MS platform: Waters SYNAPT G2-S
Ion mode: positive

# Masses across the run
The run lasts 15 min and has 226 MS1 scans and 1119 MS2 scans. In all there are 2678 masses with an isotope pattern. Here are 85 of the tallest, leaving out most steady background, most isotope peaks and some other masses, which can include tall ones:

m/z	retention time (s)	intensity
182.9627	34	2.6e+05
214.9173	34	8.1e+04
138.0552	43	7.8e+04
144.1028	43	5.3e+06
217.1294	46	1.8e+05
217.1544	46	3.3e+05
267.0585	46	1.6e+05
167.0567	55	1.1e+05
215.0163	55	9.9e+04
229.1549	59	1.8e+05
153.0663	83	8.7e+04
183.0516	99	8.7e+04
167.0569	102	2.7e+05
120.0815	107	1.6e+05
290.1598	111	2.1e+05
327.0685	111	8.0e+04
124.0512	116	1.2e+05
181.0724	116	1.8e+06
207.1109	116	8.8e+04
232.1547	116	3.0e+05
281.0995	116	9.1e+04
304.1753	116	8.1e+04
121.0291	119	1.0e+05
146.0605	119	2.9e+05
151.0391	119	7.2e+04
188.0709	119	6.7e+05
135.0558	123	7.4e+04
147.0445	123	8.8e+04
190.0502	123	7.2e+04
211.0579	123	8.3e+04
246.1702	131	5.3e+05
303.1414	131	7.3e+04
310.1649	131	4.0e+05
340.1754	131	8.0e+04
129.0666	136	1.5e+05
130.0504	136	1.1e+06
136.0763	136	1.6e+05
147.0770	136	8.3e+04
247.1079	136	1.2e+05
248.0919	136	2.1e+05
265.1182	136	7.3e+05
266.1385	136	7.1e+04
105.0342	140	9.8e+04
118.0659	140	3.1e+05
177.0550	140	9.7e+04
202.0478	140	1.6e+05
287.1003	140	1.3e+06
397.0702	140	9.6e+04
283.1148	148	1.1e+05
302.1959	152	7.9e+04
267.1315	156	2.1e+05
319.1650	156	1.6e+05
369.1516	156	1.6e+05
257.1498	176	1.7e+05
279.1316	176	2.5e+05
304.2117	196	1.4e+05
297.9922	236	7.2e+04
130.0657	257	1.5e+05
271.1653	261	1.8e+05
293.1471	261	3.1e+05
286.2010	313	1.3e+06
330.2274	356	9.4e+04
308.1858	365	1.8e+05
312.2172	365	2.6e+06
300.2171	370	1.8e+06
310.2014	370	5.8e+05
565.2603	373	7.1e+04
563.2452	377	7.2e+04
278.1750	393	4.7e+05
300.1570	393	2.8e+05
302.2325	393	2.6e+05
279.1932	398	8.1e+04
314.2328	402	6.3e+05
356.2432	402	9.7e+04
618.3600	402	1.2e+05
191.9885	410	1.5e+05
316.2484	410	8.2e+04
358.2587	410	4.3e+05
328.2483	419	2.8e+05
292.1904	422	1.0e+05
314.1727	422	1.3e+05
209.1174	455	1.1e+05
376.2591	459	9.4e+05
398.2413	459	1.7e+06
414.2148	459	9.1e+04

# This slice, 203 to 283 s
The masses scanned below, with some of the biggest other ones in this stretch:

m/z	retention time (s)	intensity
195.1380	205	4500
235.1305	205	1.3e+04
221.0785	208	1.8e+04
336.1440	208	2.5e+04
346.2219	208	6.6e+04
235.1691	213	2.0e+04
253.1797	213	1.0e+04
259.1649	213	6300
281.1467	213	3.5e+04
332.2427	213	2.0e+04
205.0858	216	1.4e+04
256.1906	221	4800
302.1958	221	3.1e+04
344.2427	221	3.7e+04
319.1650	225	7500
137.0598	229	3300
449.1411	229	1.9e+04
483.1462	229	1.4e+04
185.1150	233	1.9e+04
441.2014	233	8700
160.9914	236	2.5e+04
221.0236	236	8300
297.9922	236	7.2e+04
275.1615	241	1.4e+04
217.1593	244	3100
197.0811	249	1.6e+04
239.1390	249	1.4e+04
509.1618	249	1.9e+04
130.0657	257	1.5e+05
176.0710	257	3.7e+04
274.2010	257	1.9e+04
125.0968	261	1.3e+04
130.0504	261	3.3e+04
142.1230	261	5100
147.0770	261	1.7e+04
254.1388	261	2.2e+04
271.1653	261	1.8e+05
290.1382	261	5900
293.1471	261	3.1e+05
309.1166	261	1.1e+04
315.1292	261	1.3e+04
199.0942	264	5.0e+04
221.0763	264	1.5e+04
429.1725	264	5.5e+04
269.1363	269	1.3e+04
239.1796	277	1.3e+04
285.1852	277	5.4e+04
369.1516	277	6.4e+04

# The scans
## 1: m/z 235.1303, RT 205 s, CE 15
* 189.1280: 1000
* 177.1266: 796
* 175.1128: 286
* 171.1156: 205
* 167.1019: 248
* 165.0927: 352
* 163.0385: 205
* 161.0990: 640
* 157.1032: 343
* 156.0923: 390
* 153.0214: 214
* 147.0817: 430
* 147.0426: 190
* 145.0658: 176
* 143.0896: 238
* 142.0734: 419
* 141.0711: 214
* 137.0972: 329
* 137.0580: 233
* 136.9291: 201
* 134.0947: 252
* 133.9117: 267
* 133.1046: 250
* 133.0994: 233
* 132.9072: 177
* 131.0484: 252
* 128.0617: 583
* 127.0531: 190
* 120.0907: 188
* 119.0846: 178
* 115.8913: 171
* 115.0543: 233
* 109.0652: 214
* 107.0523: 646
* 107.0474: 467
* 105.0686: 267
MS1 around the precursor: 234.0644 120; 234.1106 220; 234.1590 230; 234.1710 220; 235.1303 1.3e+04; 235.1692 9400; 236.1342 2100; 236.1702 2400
Mass differences fit CH2O2 + H2O to 171.1156. By mass alone: 137.0972 C9H13O+.

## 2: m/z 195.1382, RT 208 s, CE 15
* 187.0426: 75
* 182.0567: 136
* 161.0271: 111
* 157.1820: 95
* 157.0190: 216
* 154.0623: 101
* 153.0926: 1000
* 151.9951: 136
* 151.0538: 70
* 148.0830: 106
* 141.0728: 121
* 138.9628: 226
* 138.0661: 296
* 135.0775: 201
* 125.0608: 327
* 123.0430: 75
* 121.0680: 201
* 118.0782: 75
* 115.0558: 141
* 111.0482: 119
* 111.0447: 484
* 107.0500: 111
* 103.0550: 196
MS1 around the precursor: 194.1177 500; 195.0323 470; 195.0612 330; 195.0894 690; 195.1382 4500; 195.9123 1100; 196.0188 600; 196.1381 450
The ion is C12H19O2+. Much of the strong signal is not assigned to this ion.

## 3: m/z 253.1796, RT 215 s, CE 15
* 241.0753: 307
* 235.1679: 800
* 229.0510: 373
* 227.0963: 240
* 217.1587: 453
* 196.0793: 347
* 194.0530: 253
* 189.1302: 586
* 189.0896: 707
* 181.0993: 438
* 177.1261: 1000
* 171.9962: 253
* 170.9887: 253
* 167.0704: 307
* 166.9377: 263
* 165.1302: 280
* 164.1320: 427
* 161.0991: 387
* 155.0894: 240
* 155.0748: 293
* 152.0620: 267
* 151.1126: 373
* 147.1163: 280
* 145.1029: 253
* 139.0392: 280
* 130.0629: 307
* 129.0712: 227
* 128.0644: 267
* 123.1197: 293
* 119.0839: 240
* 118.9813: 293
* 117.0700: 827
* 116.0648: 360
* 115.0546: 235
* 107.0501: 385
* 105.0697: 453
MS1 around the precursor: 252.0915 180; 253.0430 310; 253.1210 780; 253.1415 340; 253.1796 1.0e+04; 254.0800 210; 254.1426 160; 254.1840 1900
The ion is C15H25O3+. Much of the strong signal is not assigned to this ion.

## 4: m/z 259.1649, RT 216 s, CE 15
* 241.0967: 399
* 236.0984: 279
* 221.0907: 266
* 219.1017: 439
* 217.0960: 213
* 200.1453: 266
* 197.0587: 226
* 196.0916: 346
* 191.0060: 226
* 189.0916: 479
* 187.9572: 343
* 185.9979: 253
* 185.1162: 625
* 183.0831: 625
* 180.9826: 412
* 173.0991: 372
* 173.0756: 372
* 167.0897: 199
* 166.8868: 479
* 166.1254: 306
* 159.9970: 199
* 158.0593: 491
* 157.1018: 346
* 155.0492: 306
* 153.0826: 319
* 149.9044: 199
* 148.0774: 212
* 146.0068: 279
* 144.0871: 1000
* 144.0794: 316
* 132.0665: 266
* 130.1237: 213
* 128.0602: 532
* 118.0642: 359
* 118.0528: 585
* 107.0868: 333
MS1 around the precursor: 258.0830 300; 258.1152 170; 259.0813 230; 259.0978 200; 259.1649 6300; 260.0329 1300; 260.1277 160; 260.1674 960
Best ion formula, uncertain: C12H23N2O4+. A better scan would help confirm this. Much of the strong signal is not assigned to this ion.

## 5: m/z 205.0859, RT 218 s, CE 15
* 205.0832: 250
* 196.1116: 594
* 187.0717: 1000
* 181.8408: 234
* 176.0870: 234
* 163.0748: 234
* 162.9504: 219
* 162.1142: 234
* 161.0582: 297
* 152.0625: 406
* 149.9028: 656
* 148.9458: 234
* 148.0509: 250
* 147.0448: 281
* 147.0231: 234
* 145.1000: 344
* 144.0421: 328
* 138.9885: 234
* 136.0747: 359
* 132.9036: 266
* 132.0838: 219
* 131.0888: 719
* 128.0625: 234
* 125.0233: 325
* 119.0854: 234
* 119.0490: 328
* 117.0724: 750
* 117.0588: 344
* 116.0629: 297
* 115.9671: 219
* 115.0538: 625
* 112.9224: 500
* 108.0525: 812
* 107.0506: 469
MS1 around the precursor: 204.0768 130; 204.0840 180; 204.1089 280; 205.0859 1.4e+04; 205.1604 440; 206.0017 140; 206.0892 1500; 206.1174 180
Best ion formula, uncertain: C12H13O3+. Much of the strong signal is not assigned to this ion.

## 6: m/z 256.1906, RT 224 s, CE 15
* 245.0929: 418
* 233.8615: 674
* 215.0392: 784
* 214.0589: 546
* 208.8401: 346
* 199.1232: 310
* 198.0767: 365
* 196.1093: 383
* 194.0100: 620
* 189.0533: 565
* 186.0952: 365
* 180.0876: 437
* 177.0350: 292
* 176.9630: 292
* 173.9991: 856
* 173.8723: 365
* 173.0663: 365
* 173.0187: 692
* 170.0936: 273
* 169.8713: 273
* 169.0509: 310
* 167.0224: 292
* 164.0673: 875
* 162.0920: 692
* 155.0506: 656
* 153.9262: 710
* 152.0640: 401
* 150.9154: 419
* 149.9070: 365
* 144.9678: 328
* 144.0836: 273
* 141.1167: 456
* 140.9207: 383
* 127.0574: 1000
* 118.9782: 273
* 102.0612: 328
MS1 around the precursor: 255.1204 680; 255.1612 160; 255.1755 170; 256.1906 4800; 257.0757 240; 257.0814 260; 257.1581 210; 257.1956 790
Best ion formula, uncertain: C14H26NO3+. This ion alone may not settle the call. Much of the strong signal is not assigned to this ion.

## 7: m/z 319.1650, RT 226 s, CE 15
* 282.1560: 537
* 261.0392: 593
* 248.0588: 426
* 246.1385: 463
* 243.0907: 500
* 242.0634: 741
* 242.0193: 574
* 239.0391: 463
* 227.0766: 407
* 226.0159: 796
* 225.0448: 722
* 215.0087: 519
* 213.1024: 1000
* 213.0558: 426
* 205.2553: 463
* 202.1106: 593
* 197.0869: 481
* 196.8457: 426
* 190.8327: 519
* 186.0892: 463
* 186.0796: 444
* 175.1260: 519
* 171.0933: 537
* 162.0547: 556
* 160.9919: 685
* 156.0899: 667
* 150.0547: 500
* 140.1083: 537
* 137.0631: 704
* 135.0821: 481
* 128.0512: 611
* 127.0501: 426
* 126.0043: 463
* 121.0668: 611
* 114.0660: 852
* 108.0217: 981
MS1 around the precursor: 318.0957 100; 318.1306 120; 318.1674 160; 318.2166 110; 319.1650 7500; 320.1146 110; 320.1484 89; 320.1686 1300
Best ion formula, uncertain: C17H23N2O4+. A better scan would help confirm this. Much of the strong signal is not assigned to this ion.

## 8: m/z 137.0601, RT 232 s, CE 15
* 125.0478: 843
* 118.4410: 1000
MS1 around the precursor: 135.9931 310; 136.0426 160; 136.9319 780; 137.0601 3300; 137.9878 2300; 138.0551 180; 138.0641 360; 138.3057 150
Best ion formula, uncertain: C8H9O2+. May be an in-source fragment. Much of the strong signal is not assigned to this ion.

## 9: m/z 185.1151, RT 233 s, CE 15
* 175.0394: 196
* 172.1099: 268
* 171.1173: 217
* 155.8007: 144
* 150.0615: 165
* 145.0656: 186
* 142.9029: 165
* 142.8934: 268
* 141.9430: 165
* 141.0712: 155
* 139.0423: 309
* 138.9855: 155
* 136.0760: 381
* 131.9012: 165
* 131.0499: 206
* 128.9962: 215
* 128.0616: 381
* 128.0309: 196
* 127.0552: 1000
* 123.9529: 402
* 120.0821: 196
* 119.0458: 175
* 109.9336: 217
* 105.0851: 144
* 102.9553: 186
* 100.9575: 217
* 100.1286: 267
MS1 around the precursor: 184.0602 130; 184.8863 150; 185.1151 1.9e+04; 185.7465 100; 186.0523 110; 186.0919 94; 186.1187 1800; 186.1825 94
No confident match or formula.

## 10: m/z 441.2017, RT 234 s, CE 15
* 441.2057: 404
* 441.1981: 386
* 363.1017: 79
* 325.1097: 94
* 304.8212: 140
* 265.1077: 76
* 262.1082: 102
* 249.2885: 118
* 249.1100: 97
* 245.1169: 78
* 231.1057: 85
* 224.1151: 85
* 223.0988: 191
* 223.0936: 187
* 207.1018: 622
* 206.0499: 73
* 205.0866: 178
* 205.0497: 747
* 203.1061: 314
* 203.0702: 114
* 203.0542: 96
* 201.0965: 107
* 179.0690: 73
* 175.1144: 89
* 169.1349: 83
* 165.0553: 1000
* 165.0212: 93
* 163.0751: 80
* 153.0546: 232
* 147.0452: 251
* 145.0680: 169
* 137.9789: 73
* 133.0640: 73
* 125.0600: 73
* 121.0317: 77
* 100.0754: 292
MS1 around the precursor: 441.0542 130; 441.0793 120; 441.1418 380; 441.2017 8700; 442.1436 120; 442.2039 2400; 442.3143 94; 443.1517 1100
Best ion formula, uncertain: C24H29N2O6+. Estimated probability 0.58.
Assigned peaks:
- 441.2057 C24H29N2O6+ precursor
- 441.1981 C24H29N2O6+ precursor
- 265.1077 C14H17O5+
- 262.1082 C14H16NO4+
- 249.1100 C9H17N2O6+
- 245.1169 C15H17O3+
- 223.0936 C7H15N2O6+
- 207.1018 C12H15O3+
- 205.0866 C12H13O3+
- 205.0497 C11H9O4+
- 203.1061 C13H15O2+
- 203.0702 C12H11O3+
- 203.0542 C8H11O6+
- 179.0690 C10H11O3+
- 169.1349 C9H17N2O+
- 165.0553 C9H9O3+
- 163.0751 C10H11O2+
- 153.0546 C8H9O3+
- 147.0452 C9H7O2+
- 133.0640 C9H9O+
- 125.0600 C7H9O2+
- 100.0754 C5H10NO+

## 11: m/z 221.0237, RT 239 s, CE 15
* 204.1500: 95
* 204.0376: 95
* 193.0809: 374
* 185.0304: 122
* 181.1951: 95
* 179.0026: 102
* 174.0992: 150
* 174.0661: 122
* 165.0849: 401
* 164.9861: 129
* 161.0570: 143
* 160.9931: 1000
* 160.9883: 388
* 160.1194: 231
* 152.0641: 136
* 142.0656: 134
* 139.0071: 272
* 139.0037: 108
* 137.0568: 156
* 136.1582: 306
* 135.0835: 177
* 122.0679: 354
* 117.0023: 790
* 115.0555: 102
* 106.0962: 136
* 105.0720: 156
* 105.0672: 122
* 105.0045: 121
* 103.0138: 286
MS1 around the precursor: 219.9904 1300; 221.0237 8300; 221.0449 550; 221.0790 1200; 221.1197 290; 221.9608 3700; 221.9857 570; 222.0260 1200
By mass alone: 142.0656 C10H8N+.

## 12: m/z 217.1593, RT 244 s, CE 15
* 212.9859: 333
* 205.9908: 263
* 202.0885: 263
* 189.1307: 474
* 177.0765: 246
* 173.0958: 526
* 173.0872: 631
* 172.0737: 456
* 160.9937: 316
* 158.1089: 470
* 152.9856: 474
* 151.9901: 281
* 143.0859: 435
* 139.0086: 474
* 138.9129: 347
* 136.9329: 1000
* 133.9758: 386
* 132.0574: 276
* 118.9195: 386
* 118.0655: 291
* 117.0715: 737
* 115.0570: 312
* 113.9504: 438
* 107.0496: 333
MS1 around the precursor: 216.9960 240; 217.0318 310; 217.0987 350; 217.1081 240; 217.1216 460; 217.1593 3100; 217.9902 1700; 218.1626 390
Best ion formula, uncertain: C15H21O+. This ion alone may not settle the call. Much of the strong signal is not assigned to this ion. The spectrum may be mixed.

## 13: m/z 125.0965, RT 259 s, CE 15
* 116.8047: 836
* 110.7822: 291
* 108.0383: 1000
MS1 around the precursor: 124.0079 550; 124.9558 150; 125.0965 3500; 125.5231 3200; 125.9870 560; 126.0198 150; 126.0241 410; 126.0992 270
Best ion formula, uncertain: C8H13O+. May be an in-source fragment. Much of the strong signal is not assigned to this ion. The spectrum may be mixed.

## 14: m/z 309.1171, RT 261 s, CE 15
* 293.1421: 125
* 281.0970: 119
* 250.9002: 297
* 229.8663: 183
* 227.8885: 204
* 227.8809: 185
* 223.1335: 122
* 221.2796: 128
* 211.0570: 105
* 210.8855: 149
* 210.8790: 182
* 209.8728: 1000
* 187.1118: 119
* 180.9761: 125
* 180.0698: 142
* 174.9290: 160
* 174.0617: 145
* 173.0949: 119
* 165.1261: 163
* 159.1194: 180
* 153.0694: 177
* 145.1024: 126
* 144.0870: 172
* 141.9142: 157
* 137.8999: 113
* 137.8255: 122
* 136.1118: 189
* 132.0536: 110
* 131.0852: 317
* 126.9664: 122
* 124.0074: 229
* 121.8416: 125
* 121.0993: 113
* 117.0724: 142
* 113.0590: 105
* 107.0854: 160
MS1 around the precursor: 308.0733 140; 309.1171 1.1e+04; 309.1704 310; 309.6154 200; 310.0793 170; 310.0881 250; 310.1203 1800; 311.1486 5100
By mass alone: 145.1024 C11H13+, 107.0854 C8H11+.

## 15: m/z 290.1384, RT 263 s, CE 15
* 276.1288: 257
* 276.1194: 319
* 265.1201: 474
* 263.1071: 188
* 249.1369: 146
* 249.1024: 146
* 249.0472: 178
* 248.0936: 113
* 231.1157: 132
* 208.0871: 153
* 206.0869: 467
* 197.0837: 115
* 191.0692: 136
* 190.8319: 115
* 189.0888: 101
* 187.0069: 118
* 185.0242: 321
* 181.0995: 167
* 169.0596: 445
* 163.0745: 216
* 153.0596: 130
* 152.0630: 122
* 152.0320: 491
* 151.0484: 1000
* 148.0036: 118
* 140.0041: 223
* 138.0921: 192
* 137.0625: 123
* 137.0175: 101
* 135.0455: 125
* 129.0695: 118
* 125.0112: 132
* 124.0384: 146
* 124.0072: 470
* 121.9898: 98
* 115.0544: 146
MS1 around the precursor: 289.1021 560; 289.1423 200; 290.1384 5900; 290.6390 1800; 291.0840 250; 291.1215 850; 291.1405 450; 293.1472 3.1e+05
Mass differences fit C3H6 to 248.0936. By mass alone: 115.0544 C9H7+.

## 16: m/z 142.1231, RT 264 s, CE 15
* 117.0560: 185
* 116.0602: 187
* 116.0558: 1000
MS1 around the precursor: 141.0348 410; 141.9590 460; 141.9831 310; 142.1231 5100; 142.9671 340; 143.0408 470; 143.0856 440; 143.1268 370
Best ion formula, uncertain: C8H16NO+. Much of the strong signal is not assigned to this ion.

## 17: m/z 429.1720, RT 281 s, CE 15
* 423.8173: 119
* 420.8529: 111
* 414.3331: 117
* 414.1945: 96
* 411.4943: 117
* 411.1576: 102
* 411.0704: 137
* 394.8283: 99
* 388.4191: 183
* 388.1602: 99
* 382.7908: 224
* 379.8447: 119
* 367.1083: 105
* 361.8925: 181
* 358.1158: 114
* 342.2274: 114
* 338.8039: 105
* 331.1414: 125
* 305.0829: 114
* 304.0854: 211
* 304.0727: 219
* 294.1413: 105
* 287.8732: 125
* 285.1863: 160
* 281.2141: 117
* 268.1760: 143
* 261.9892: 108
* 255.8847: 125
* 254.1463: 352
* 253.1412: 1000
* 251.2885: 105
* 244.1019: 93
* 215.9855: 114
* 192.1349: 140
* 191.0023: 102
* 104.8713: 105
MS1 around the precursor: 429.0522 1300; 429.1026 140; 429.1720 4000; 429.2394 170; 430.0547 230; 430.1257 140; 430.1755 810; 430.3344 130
The ion is C18H30NaO10+. A better scan would help confirm this. Much of the strong signal is not assigned to this ion.

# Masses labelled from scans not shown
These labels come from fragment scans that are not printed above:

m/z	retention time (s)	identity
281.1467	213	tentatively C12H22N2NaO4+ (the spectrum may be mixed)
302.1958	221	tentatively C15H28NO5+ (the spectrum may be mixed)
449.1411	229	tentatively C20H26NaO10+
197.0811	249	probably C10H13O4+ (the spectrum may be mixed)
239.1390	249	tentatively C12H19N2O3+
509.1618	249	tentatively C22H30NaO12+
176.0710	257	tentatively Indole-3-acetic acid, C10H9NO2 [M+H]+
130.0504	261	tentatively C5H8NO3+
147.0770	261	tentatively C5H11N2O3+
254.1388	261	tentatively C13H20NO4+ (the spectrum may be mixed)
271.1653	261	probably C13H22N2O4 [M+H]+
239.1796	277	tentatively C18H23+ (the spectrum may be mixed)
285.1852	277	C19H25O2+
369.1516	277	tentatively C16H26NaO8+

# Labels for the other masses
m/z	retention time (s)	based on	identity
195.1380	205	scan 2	probably C12H19O2+ (the spectrum may be mixed)
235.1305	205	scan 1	unlabelled
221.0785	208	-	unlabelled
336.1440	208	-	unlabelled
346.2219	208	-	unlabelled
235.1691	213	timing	probably an in-source fragment of the molecule that gives 253.1797 (C15H25O3+)
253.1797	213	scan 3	probably C15H25O3+ (the spectrum may be mixed)
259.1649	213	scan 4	tentatively C12H23N2O4+ (the spectrum may be mixed)
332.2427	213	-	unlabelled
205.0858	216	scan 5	tentatively C12H13O3+ (the spectrum may be mixed)
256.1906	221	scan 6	tentatively C14H26NO3+ (the spectrum may be mixed)
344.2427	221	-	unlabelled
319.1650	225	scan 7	tentatively C17H23N2O4+ (the spectrum may be mixed)
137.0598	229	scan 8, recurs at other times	tentatively C8H9O2+ (the spectrum may be mixed) (perhaps background, or a peak's tail)
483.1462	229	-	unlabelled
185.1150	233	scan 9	unlabelled
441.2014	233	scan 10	tentatively C24H29N2O6+
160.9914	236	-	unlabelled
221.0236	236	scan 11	unlabelled
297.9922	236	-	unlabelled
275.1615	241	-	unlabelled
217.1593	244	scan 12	tentatively C15H21O+ (the spectrum may be mixed)
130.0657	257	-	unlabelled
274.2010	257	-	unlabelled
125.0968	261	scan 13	tentatively C8H13O+ (the spectrum may be mixed)
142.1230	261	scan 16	tentatively C8H16NO+ (the spectrum may be mixed)
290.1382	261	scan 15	unlabelled
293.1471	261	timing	probably [M+Na]+ of the molecule that gives 271.1653 (C13H22N2O4)
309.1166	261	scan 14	unlabelled
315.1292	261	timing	probably [M+2Na-H]+ of the molecule that gives 271.1653 (C13H22N2O4)
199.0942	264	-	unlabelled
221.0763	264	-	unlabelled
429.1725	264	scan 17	probably C18H30NaO10+ (the spectrum may be mixed)
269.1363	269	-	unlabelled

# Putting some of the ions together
- At 261 s, 3 masses probably come from one molecule, C13H22N2O4: 271.1653 [M+H]+, 293.1471 [M+Na]+ and 315.1292 [M+2Na-H]+.